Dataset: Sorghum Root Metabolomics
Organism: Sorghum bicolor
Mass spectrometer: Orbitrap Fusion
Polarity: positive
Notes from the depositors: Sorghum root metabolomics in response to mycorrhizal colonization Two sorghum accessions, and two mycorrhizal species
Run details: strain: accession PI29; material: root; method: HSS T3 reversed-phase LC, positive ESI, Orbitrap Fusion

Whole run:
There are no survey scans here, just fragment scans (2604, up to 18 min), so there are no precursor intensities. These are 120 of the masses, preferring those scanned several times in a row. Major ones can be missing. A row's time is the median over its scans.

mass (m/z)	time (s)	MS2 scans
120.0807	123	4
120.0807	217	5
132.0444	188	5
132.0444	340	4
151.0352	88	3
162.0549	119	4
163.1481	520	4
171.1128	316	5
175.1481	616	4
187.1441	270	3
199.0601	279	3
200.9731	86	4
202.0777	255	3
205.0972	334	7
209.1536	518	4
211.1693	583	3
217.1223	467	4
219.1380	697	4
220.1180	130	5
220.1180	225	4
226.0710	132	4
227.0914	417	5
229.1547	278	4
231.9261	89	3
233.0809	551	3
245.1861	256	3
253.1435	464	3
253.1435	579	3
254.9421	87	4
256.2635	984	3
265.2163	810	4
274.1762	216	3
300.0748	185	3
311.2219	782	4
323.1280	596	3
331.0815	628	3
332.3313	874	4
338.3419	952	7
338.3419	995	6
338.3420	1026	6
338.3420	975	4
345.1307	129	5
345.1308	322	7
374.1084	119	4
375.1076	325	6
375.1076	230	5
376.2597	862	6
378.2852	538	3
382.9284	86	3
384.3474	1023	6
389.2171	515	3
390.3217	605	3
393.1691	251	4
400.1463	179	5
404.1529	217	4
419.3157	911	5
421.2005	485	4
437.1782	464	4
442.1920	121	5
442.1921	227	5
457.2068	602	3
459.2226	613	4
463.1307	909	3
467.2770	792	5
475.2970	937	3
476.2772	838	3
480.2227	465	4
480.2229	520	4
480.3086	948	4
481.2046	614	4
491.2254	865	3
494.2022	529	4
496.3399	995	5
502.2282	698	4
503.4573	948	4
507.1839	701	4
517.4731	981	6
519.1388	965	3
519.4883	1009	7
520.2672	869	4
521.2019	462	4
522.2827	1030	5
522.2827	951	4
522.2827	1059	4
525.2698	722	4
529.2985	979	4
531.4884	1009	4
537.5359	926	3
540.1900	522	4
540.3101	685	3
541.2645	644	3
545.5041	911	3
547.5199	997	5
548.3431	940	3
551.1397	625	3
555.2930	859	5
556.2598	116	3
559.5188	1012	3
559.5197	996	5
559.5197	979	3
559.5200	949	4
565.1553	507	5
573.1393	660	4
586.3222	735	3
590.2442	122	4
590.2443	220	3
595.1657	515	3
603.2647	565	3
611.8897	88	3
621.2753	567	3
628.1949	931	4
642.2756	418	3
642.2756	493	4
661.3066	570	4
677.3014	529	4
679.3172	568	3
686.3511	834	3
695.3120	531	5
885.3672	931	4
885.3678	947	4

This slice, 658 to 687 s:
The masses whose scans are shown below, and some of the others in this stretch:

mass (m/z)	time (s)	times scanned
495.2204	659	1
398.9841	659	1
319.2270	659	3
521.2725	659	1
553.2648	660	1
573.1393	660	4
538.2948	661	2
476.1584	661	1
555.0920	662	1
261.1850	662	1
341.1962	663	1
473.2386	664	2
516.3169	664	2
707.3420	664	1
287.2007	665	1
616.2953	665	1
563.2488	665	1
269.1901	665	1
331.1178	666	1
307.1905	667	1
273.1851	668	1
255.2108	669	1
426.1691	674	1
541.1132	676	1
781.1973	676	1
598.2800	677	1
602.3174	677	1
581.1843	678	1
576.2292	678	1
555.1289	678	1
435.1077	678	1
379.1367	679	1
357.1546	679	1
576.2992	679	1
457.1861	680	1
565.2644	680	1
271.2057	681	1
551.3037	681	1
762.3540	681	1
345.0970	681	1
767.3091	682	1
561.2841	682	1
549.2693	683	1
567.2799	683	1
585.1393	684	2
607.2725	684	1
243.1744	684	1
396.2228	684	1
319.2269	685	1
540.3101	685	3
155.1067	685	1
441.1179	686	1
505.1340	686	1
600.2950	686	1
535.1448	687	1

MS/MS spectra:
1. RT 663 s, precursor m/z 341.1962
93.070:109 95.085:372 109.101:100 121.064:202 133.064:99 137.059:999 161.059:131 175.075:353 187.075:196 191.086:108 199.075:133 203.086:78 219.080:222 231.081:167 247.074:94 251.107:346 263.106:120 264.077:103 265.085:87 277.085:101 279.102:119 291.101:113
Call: Fragments with one fitting formula: 137.059 C8H9O2+, 133.064 C9H9O+, 121.064 C8H9O+, 109.101 C8H13+, 95.085 C7H11+, 93.070 C7H9+. Tentative formulas, best first: C18H29O6+ 0.38.

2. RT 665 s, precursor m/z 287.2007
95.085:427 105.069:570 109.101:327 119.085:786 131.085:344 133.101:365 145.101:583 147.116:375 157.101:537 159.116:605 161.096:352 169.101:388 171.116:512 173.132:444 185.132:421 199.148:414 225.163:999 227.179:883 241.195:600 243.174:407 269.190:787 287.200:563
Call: Ion formula C19H27O2+; adduct and structure open.
Assigned peaks:
287.200 C19H27O2+ precursor
269.190 C19H25O+ (H2O lost)
243.174 C17H23O+ (C2H4O lost)
241.195 C18H25+ (CH2O2 lost)
227.179 C17H23+ (C2H4O2 lost)
225.163 C17H21+ (C2H6O2 lost)
199.148 C15H19+ (C4H8O2 lost)
185.132 C14H17+ (C5H10O2 lost)
173.132 C13H17+ (C6H10O2 lost)
171.116 C13H15+ (C6H12O2 lost)
169.101 C13H13+ (C6H14O2 lost)
161.096 C11H13O+ (C8H14O lost)
159.116 C12H15+ (C7H12O2 lost)
157.101 C12H13+ (C7H14O2 lost)
147.116 C11H15+ (C8H12O2 lost)
145.101 C11H13+ (C8H14O2 lost)
133.101 C10H13+ (C9H14O2 lost)
131.085 C10H11+ (C9H16O2 lost)
119.085 C9H11+ (C10H16O2 lost)
109.101 C8H13+ (C11H14O2 lost)
105.069 C8H9+ (C11H18O2 lost)
95.085 C7H11+ (C12H16O2 lost)

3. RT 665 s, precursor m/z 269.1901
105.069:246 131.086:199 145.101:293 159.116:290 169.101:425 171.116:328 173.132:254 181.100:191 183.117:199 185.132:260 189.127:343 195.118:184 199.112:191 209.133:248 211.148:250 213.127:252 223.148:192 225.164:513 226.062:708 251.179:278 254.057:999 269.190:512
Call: Ion formula C19H25O+; adduct and structure open.
Assigned peaks:
269.190 C19H25O+ precursor
251.179 C19H23+ (H2O lost)
225.164 C17H21+ (C2H4O lost)
223.148 C17H19+ (C2H6O lost)
213.127 C15H17O+ (C4H8 lost)
211.148 C16H19+ (C3H6O lost)
199.112 C14H15O+ (C5H10 lost)
189.127 C13H17O+ (C6H8 lost)
185.132 C14H17+ (C5H8O lost)
183.117 C14H15+ (C5H10O lost)
181.100 C14H13+ (C5H12O lost)
173.132 C13H17+ (C6H8O lost)
171.116 C13H15+ (C6H10O lost)
169.101 C13H13+ (C6H12O lost)
159.116 C12H15+ (C7H10O lost)
145.101 C11H13+ (C8H12O lost)
131.086 C10H11+ (C9H14O lost)
105.069 C8H9+ (C11H16O lost)

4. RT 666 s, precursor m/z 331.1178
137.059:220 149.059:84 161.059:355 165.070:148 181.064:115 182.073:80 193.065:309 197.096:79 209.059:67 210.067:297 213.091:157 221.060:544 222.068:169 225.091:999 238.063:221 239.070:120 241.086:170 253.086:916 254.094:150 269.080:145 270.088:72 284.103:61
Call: C18H19O6+; most likely C18H18O6 as [M+H]+. No structure assigned.
Candidates for C18H18O6 [M+H]+, with the chance of each:
Ficusal, COc1cc(C2Oc3c(OC)cc(C=O)cc3C2CO)ccc1O (34%)
COc1cc(O)cc(C2Oc3c(OC)cc(C=O)cc3C2CO)c1 (5%)
3,4-bis(4-hydroxy-3-methoxyphenyl)oxolan-2-one, COc1cc(C2COC(=O)C2c2ccc(O)c(OC)c2)ccc1O (5%)
something else (56%)
Assigned peaks:
269.080 C16H13O4+ (C2H6O2 lost)
254.094 C16H14O3+•
253.086 C16H13O3+ (C2H6O3 lost)
241.086 C15H13O3+ (C3H6O3 lost)
239.070 C15H11O3+ (C3H8O3 lost)
238.063 C15H10O3+•
225.091 C15H13O2+ (C3H6O4 lost)
221.060 C15H9O2+
213.091 C14H13O2+ (C4H6O4 lost)
210.067 C14H10O2+•
209.059 C14H9O2+ (C4H10O4 lost)
197.096 C14H13O+ (C4H6O5 lost)
193.065 C14H9O+ (C4H10O5 lost)
181.064 C13H9O+ (C5H10O5 lost)
165.070 C13H9+ (C5H10O6 lost)
161.059 C10H9O2+ (C8H10O4 lost)
149.059 C9H9O2+ (C9H10O4 lost)
137.059 C8H9O2+ (C10H10O4 lost)

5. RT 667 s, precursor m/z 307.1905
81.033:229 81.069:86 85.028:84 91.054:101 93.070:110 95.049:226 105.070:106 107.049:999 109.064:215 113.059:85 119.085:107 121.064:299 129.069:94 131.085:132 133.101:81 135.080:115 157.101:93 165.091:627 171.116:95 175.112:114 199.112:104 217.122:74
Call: Ion formula C18H27O4+; adduct and structure open.
Assigned peaks:
217.122 C14H17O2+ (C4H10O2 lost)
175.112 C12H15O+ (C6H12O3 lost)
171.116 C13H15+ (C5H12O4 lost)
165.091 C10H13O2+ (C8H14O2 lost)
157.101 C12H13+ (C6H14O4 lost)
135.080 C9H11O+ (C9H16O3 lost)
133.101 C10H13+ (C8H14O4 lost)
131.085 C10H11+ (C8H16O4 lost)
129.069 C10H9+ (C8H18O4 lost)
121.064 C8H9O+ (C10H18O3 lost)
119.085 C9H11+ (C9H16O4 lost)
113.059 C6H9O2+ (C12H18O2 lost)
109.064 C7H9O+ (C11H18O3 lost)
107.049 C7H7O+
105.070 C8H9+
95.049 C6H7O+
93.070 C7H9+
91.054 C7H7+
85.028 C4H5O2+
81.069 C6H9+
81.033 C5H5O+

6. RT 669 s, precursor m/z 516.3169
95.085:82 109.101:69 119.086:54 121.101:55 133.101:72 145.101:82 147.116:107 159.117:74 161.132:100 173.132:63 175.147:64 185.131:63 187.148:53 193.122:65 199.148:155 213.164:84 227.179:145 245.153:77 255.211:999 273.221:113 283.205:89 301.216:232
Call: C26H46NO9+; most likely C26H42O9 as [M+NH4]+. No structure assigned.
Assigned peaks:
283.205 C20H27O+
273.221 C19H29O+
255.211 C19H27+
245.153 C16H21O2+
227.179 C17H23+
199.148 C15H19+
193.122 C12H17O2+
187.148 C14H19+
185.131 C14H17+
175.147 C13H19+
173.132 C13H17+
161.132 C12H17+
159.117 C12H15+
147.116 C11H15+
145.101 C11H13+
133.101 C10H13+
121.101 C9H13+
119.086 C9H11+
109.101 C8H13+
95.085 C7H11+

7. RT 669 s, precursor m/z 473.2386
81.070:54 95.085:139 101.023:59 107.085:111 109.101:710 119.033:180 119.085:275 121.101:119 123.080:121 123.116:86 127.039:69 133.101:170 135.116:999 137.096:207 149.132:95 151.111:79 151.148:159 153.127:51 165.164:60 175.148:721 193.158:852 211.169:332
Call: Ion formula C23H37O10+; adduct and structure open.
Assigned peaks:
211.169 C13H23O2+
193.158 C13H21O+
175.148 C13H19+
165.164 C12H21+
153.127 C10H17O+
151.148 C11H19+
151.111 C10H15O+
149.132 C11H17+
137.096 C9H13O+
135.116 C10H15+
133.101 C10H13+
127.039 C6H7O3+
123.116 C9H15+
123.080 C8H11O+
121.101 C9H13+
119.085 C9H11+
119.033 C4H7O4+
109.101 C8H13+
107.085 C8H11+
101.023 C4H5O3+
95.085 C7H11+
81.070 C6H9+

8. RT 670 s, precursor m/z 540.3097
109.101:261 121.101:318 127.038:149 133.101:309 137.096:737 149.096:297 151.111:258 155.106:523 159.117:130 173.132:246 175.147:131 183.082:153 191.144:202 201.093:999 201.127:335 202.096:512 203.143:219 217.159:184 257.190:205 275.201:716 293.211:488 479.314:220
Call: Fragments with one fitting formula: 159.117 C12H15+, 155.106 C9H15O2+, 151.111 C10H15O+, 149.096 C10H13O+, 137.096 C9H13O+, 133.101 C10H13+, 127.038 C6H7O3+, 121.101 C9H13+, 109.101 C8H13+.

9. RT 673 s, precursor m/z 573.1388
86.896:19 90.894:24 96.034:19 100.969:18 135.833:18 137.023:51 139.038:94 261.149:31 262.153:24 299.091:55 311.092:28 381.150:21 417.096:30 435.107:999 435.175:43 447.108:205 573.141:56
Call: Best ion formula, uncertain: C31H25O11+. A better scan would help confirm this.
Assigned peaks:
573.141 C31H25O11+ precursor
435.107 C24H19O8+ (C7H6O3 lost)
299.091 C17H15O5+
139.038 C7H7O3+
137.023 C7H5O3+

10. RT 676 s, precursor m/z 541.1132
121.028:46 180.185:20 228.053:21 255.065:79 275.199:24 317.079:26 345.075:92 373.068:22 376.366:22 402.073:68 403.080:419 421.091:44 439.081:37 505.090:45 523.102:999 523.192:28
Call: C30H21O10+; most likely C30H20O10 as [M+H]+. No structure assigned.
Assigned peaks:
523.102 C30H19O9+ (H2O lost)
505.090 C30H17O8+ (2 H2O lost)
421.091 C23H17O8+ (C7H4O2 lost)
403.080 C23H15O7+ (C7H6O3 lost)
345.075 C21H13O5+ (C9H8O5 lost)
255.065 C15H11O4+
121.028 C7H5O2+

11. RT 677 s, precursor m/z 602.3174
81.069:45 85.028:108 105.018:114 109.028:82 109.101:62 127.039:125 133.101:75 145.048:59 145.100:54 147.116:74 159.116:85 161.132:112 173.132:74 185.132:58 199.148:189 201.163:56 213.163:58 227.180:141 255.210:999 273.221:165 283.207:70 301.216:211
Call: C29H48NO12+; most likely C29H44O12 as [M+NH4]+. No structure assigned.
Assigned peaks:
255.210 C19H27+
227.180 C17H23+
213.163 C16H21+
201.163 C15H21+
199.148 C15H19+
185.132 C14H17+
173.132 C13H17+
161.132 C12H17+
159.116 C12H15+
147.116 C11H15+
145.100 C11H13+
145.048 C6H9O4+
133.101 C10H13+
127.039 C6H7O3+
109.101 C8H13+
109.028 C6H5O2+
105.018 C3H5O4+
85.028 C4H5O2+
81.069 C6H9+

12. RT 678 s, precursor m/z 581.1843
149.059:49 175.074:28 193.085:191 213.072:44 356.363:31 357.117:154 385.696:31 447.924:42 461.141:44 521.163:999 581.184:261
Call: C25H34NaO14+; most likely C25H34O14 as [M+Na]+. No structure assigned.
Assigned peaks:
581.184 C25H34NaO14+ precursor
357.117 C16H21O9+
193.085 C11H13O3+
149.059 C9H9O2+

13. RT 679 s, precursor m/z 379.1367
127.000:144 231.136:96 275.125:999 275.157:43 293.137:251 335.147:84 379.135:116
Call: Best ion formula, uncertain: C17H24NaO8+.
Assigned peaks:
379.135 C17H24NaO8+ precursor
293.137 C16H21O5+ (CH3NaO3 lost)
275.125 C14H20NaO4+ (C3H4O4 lost)
127.000 C3H4NaO4+

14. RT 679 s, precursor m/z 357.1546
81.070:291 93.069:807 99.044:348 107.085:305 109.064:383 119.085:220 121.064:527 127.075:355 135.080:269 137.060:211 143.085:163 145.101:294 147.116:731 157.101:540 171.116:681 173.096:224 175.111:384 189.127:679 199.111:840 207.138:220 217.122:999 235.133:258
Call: C17H25O8+; most likely C17H24O8 as [M+H]+. No structure assigned.
Assigned peaks:
235.133 C14H19O3+ (C3H6O5 lost)
217.122 C14H17O2+ (C3H8O6 lost)
207.138 C13H19O2+ (C4H6O6 lost)
199.111 C14H15O+
189.127 C13H17O+ (C4H8O7 lost)
175.111 C12H15O+ (C5H10O7 lost)
173.096 C12H13O+ (C5H12O7 lost)
171.116 C13H15+ (C4H10O8 lost)
157.101 C12H13+
147.116 C11H15+
145.101 C11H13+
143.085 C11H11+
137.060 C8H9O2+
135.080 C9H11O+
127.075 C7H11O2+
121.064 C8H9O+
119.085 C9H11+
109.064 C7H9O+
107.085 C8H11+
99.044 C5H7O2+
93.069 C7H9+
81.070 C6H9+

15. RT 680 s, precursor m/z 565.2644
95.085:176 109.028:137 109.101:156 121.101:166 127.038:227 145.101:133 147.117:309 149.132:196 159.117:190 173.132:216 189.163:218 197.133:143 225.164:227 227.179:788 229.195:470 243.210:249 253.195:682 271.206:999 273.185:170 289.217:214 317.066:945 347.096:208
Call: Ion formula C29H41O11+; adduct and structure open.
Assigned peaks:
347.096 C14H19O10+
273.185 C18H25O2+
271.206 C19H27O+
253.195 C19H25+
243.210 C18H27+
229.195 C17H25+
227.179 C17H23+
225.164 C17H21+
197.133 C15H17+
189.163 C14H21+
173.132 C13H17+
159.117 C12H15+
149.132 C11H17+
147.117 C11H15+
145.101 C11H13+
127.038 C6H7O3+
121.101 C9H13+
109.101 C8H13+
109.028 C6H5O2+
95.085 C7H11+

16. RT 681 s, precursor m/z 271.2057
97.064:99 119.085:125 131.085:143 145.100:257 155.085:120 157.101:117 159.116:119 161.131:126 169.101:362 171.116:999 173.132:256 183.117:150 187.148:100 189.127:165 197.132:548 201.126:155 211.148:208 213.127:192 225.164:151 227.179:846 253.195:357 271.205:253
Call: Ion formula C19H27O+; adduct and structure open.
Assigned peaks:
271.205 C19H27O+ precursor
253.195 C19H25+ (H2O lost)
227.179 C17H23+ (C2H4O lost)
213.127 C15H17O+ (C4H10 lost)
211.148 C16H19+ (C3H8O lost)
201.126 C14H17O+ (C5H10 lost)
197.132 C15H17+ (C4H10O lost)
189.127 C13H17O+ (C6H10 lost)
187.148 C14H19+ (C5H8O lost)
183.117 C14H15+ (C5H12O lost)
173.132 C13H17+ (C6H10O lost)
171.116 C13H15+ (C6H12O lost)
169.101 C13H13+ (C6H14O lost)
161.131 C12H17+ (C7H10O lost)
159.116 C12H15+ (C7H12O lost)
157.101 C12H13+ (C7H14O lost)
155.085 C12H11+ (C7H16O lost)
145.100 C11H13+ (C8H14O lost)
131.085 C10H11+ (C9H16O lost)
119.085 C9H11+ (C10H16O lost)
97.064 C6H9O+ (C13H18 lost)

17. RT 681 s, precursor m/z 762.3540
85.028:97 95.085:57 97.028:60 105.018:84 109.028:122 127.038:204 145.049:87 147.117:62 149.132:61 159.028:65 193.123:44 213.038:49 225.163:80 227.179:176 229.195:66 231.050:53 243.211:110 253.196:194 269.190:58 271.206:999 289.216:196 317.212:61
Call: C35H56NO17+; most likely C35H52O17 as [M+NH4]+. No structure assigned. Class: Prenol lipids.
Assigned peaks:
271.206 C19H27O+
269.190 C19H25O+
243.211 C18H27+
229.195 C17H25+
227.179 C17H23+
225.163 C17H21+
213.038 C9H9O6+
159.028 C6H7O5+
149.132 C11H17+
147.117 C11H15+
145.049 C6H9O4+
127.038 C6H7O3+
109.028 C6H5O2+
105.018 C3H5O4+
97.028 C5H5O2+
95.085 C7H11+
85.028 C4H5O2+

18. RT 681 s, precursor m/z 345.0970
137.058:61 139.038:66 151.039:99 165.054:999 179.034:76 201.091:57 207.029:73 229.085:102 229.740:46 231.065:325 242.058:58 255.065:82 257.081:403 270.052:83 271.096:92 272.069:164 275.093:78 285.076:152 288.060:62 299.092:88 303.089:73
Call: C18H17O7+; most likely C18H16O7 as [M+H]+. No structure assigned.
Candidates for C18H16O7 [M+H]+, with the chance of each:
Trypacidin, COC(=O)C1=CC(=O)C=C(OC)C12Oc1cc(C)cc(OC)c1C2=O (16%)
something else (84%)
Assigned peaks:
271.096 C16H15O4+ (C2H2O3 lost)
257.081 C15H13O4+ (C3H4O3 lost)
255.065 C15H11O4+ (C3H6O3 lost)
231.065 C13H11O4+ (C5H6O3 lost)
229.085 C14H13O3+ (C4H4O4 lost)
207.029 C10H7O5+ (C8H10O2 lost)
201.091 C13H13O2+ (C5H4O5 lost)
179.034 C9H7O4+ (C9H10O3 lost)
165.054 C9H9O3+ (C9H8O4 lost)
151.039 C8H7O3+ (C10H10O4 lost)
139.038 C7H7O3+

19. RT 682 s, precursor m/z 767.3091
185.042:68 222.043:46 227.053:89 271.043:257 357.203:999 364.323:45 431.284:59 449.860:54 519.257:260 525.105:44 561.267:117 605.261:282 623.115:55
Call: Elutes with scan 17, and the two masses fit one molecule, C35H52O17, as [M+NH4]+ there and [M+Na]+ here. So this ion is probably C35H52NaO17+.
Assigned peaks:
561.267 C30H41O10+
525.105 C17H26NaO17+
519.257 C28H39O9+
357.203 C20H30NaO4+
227.053 C10H11O6+
185.042 C6H10NaO5+

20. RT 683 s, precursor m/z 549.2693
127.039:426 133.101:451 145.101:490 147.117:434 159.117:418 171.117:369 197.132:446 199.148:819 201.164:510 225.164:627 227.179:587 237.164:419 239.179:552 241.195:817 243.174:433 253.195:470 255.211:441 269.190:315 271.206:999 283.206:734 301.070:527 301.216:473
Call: Ion formula C29H41O10+; adduct and structure open.
Assigned peaks:
301.216 C20H29O2+
301.070 C16H13O6+
283.206 C20H27O+
271.206 C19H27O+
269.190 C19H25O+
255.211 C19H27+
253.195 C19H25+
243.174 C17H23O+
241.195 C18H25+
239.179 C18H23+
237.164 C18H21+
227.179 C17H23+
225.164 C17H21+
201.164 C15H21+
199.148 C15H19+
197.132 C15H17+
171.117 C13H15+
159.117 C12H15+
147.117 C11H15+
145.101 C11H13+
133.101 C10H13+
127.039 C6H7O3+

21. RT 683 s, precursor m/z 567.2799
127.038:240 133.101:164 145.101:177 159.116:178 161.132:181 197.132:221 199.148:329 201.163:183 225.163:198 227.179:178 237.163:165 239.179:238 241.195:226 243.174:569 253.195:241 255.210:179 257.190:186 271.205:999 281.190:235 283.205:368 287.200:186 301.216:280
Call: Ion formula C29H43O11+; adduct and structure open.
Assigned peaks:
301.216 C20H29O2+
287.200 C19H27O2+
283.205 C20H27O+
281.190 C20H25O+
271.205 C19H27O+
257.190 C18H25O+
255.210 C19H27+
253.195 C19H25+
243.174 C17H23O+
241.195 C18H25+
239.179 C18H23+
237.163 C18H21+
227.179 C17H23+
225.163 C17H21+
201.163 C15H21+
199.148 C15H19+
197.132 C15H17+
161.132 C12H17+
159.116 C12H15+
145.101 C11H13+
133.101 C10H13+
127.038 C6H7O3+

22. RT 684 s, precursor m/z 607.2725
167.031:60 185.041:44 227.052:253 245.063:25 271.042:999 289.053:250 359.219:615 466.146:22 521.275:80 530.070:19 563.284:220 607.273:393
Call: C29H44NaO12+; most likely C29H44O12 as [M+Na]+. No structure assigned.
Assigned peaks:
607.273 C29H44NaO12+ precursor
289.053 C9H14NaO9+
271.042 C9H12NaO8+
227.052 C8H12NaO6+
185.041 C6H10NaO5+
167.031 C6H8NaO4+

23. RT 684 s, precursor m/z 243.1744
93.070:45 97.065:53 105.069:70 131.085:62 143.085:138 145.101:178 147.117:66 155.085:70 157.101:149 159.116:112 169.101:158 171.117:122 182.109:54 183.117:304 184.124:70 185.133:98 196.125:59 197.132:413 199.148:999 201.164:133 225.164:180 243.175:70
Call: Ion formula C17H23O+; adduct and structure open.
Assigned peaks:
243.175 C17H23O+ precursor
225.164 C17H21+ (H2O lost)
201.164 C15H21+ (C2H2O lost)
199.148 C15H19+ (C2H4O lost)
197.132 C15H17+ (C2H6O lost)
185.133 C14H17+ (C3H6O lost)
183.117 C14H15+ (C3H8O lost)
171.117 C13H15+ (C4H8O lost)
169.101 C13H13+ (C4H10O lost)
159.116 C12H15+ (C5H8O lost)
157.101 C12H13+ (C5H10O lost)
155.085 C12H11+ (C5H12O lost)
147.117 C11H15+ (C6H8O lost)
145.101 C11H13+ (C6H10O lost)
143.085 C11H11+ (C6H12O lost)
131.085 C10H11+ (C7H12O lost)
105.069 C8H9+ (C9H14O lost)
97.065 C6H9O+ (C11H14 lost)
93.070 C7H9+ (C10H14O lost)

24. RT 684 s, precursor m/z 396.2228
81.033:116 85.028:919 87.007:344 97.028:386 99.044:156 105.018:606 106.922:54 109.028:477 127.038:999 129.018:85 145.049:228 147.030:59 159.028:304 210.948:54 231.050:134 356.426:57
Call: C17H34NO9+; most likely C17H30O9 as [M+NH4]+. No structure assigned.
Candidates for C17H30O9 [M+NH4]+, with the chance of each:
CCCCCCCCOC1OC(COC(=O)CC(=O)O)C(O)C(O)C1O (in silico) (17%)
something else (83%)
Assigned peaks:
159.028 C6H7O5+
145.049 C6H9O4+
129.018 C5H5O4+
127.038 C6H7O3+
109.028 C6H5O2+
105.018 C3H5O4+
99.044 C5H7O2+
97.028 C5H5O2+
87.007 C3H3O3+
85.028 C4H5O2+
81.033 C5H5O+

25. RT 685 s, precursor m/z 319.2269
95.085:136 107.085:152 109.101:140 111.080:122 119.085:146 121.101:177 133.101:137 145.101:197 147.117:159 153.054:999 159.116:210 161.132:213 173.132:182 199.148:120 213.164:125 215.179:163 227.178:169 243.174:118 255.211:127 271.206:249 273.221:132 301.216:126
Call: C20H31O3+; most likely C20H30O3 as [M+H]+. No structure assigned.
Assigned peaks:
301.216 C20H29O2+ (H2O lost)
273.221 C19H29O+ (CH2O2 lost)
271.206 C19H27O+ (CH4O2 lost)
255.211 C19H27+ (CH2O2 + H2O lost)
243.174 C17H23O+ (C3H8O2 lost)
227.178 C17H23+ (C3H8O3 lost)
215.179 C16H23+ (C4H8O3 lost)
199.148 C15H19+ (C5H12O3 lost)
173.132 C13H17+ (C7H14O3 lost)
161.132 C12H17+ (C8H14O3 lost)
159.116 C12H15+ (C8H16O3 lost)
153.054 C8H9O3+ (C12H22 lost)
147.117 C11H15+ (C9H16O3 lost)
145.101 C11H13+ (C9H18O3 lost)
133.101 C10H13+ (C10H18O3 lost)
121.101 C9H13+ (C11H18O3 lost)
119.085 C9H11+
111.080 C7H11O+
109.101 C8H13+
107.085 C8H11+
95.085 C7H11+

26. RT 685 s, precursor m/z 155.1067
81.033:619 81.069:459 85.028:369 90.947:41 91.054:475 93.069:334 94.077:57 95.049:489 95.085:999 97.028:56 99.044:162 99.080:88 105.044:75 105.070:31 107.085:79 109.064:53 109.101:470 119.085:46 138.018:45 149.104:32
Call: Ion formula C9H15O2+; adduct and structure open.
Assigned peaks:
119.085 C9H11+ (2 H2O lost)
109.101 C8H13+ (CH2O2 lost)
109.064 C7H9O+ (C2H6O lost)
107.085 C8H11+ (CH4O2 lost)
99.080 C6H11O+ (C3H4O lost)
99.044 C5H7O2+ (C4H8 lost)
97.028 C5H5O2+ (C4H10 lost)
95.085 C7H11+ (C2H4O2 lost)
95.049 C6H7O+ (C3H8O lost)
93.069 C7H9+ (C2H6O2 lost)
91.054 C7H7+
85.028 C4H5O2+ (C5H10 lost)
81.069 C6H9+ (C3H6O2 lost)
81.033 C5H5O+ (C4H10O lost)

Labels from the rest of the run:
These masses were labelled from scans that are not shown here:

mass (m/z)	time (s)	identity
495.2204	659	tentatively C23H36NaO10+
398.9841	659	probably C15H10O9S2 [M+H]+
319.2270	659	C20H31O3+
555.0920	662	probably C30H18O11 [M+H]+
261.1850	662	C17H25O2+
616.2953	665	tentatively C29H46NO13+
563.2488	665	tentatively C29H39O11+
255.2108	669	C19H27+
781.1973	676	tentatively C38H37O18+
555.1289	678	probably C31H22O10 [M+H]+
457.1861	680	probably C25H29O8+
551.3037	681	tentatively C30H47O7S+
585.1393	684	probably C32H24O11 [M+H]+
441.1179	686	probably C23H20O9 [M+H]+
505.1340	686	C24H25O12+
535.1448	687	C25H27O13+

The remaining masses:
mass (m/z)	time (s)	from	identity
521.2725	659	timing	probably [M+Na]+ of the molecule that gives 516.3169 (C26H42O9)
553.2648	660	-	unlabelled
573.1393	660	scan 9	tentatively C31H25O11+
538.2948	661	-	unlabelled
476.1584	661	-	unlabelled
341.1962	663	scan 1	unlabelled
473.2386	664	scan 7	C23H37O10+
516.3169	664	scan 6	probably C26H42O9 [M+NH4]+
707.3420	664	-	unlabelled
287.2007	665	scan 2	C19H27O2+
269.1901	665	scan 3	C19H25O+
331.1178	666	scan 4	probably C18H18O6 [M+H]+
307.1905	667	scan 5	C18H27O4+
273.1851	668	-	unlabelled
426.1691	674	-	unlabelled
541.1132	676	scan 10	probably C30H20O10 [M+H]+
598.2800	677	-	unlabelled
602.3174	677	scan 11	probably C29H44O12 [M+NH4]+
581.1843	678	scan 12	probably C25H34O14 [M+Na]+
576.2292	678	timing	probably [M+NH4]+ of the molecule that gives 581.1843 (C25H34O14)
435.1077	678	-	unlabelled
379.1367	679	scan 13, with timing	probably [M+Na]+ of the molecule that gives 357.1546 (C17H24O8)
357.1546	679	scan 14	probably C17H24O8 [M+H]+
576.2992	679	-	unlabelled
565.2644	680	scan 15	C29H41O11+
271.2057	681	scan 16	C19H27O+
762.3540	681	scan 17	probably C35H52O17 [M+NH4]+
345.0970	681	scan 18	probably C18H16O7 [M+H]+
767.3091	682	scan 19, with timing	probably [M+Na]+ of the molecule that gives 762.3540 (C35H52O17)
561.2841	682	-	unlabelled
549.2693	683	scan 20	C29H41O10+
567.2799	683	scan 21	C29H43O11+
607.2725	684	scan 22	probably C29H44O12 [M+Na]+
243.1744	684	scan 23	C17H23O+
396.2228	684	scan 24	probably C17H30O9 [M+NH4]+
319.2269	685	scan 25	probably C20H30O3 [M+H]+
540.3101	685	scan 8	unlabelled
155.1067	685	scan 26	C9H15O2+
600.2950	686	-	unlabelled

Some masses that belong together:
- At 664 s, 2 masses probably come from one molecule, C26H42O9: 516.3169 [M+NH4]+ and 521.2725 [M+Na]+.
- At 678 s, 2 masses probably come from one molecule, C25H34O14: 581.1843 [M+Na]+ and 576.2292 [M+NH4]+.
- At 679 s, 2 masses probably come from one molecule, C17H24O8: 357.1546 [M+H]+ and 379.1367 [M+Na]+.
- At 681 s, 2 masses probably come from one molecule, C35H52O17: 762.3540 [M+NH4]+ and 767.3091 [M+Na]+.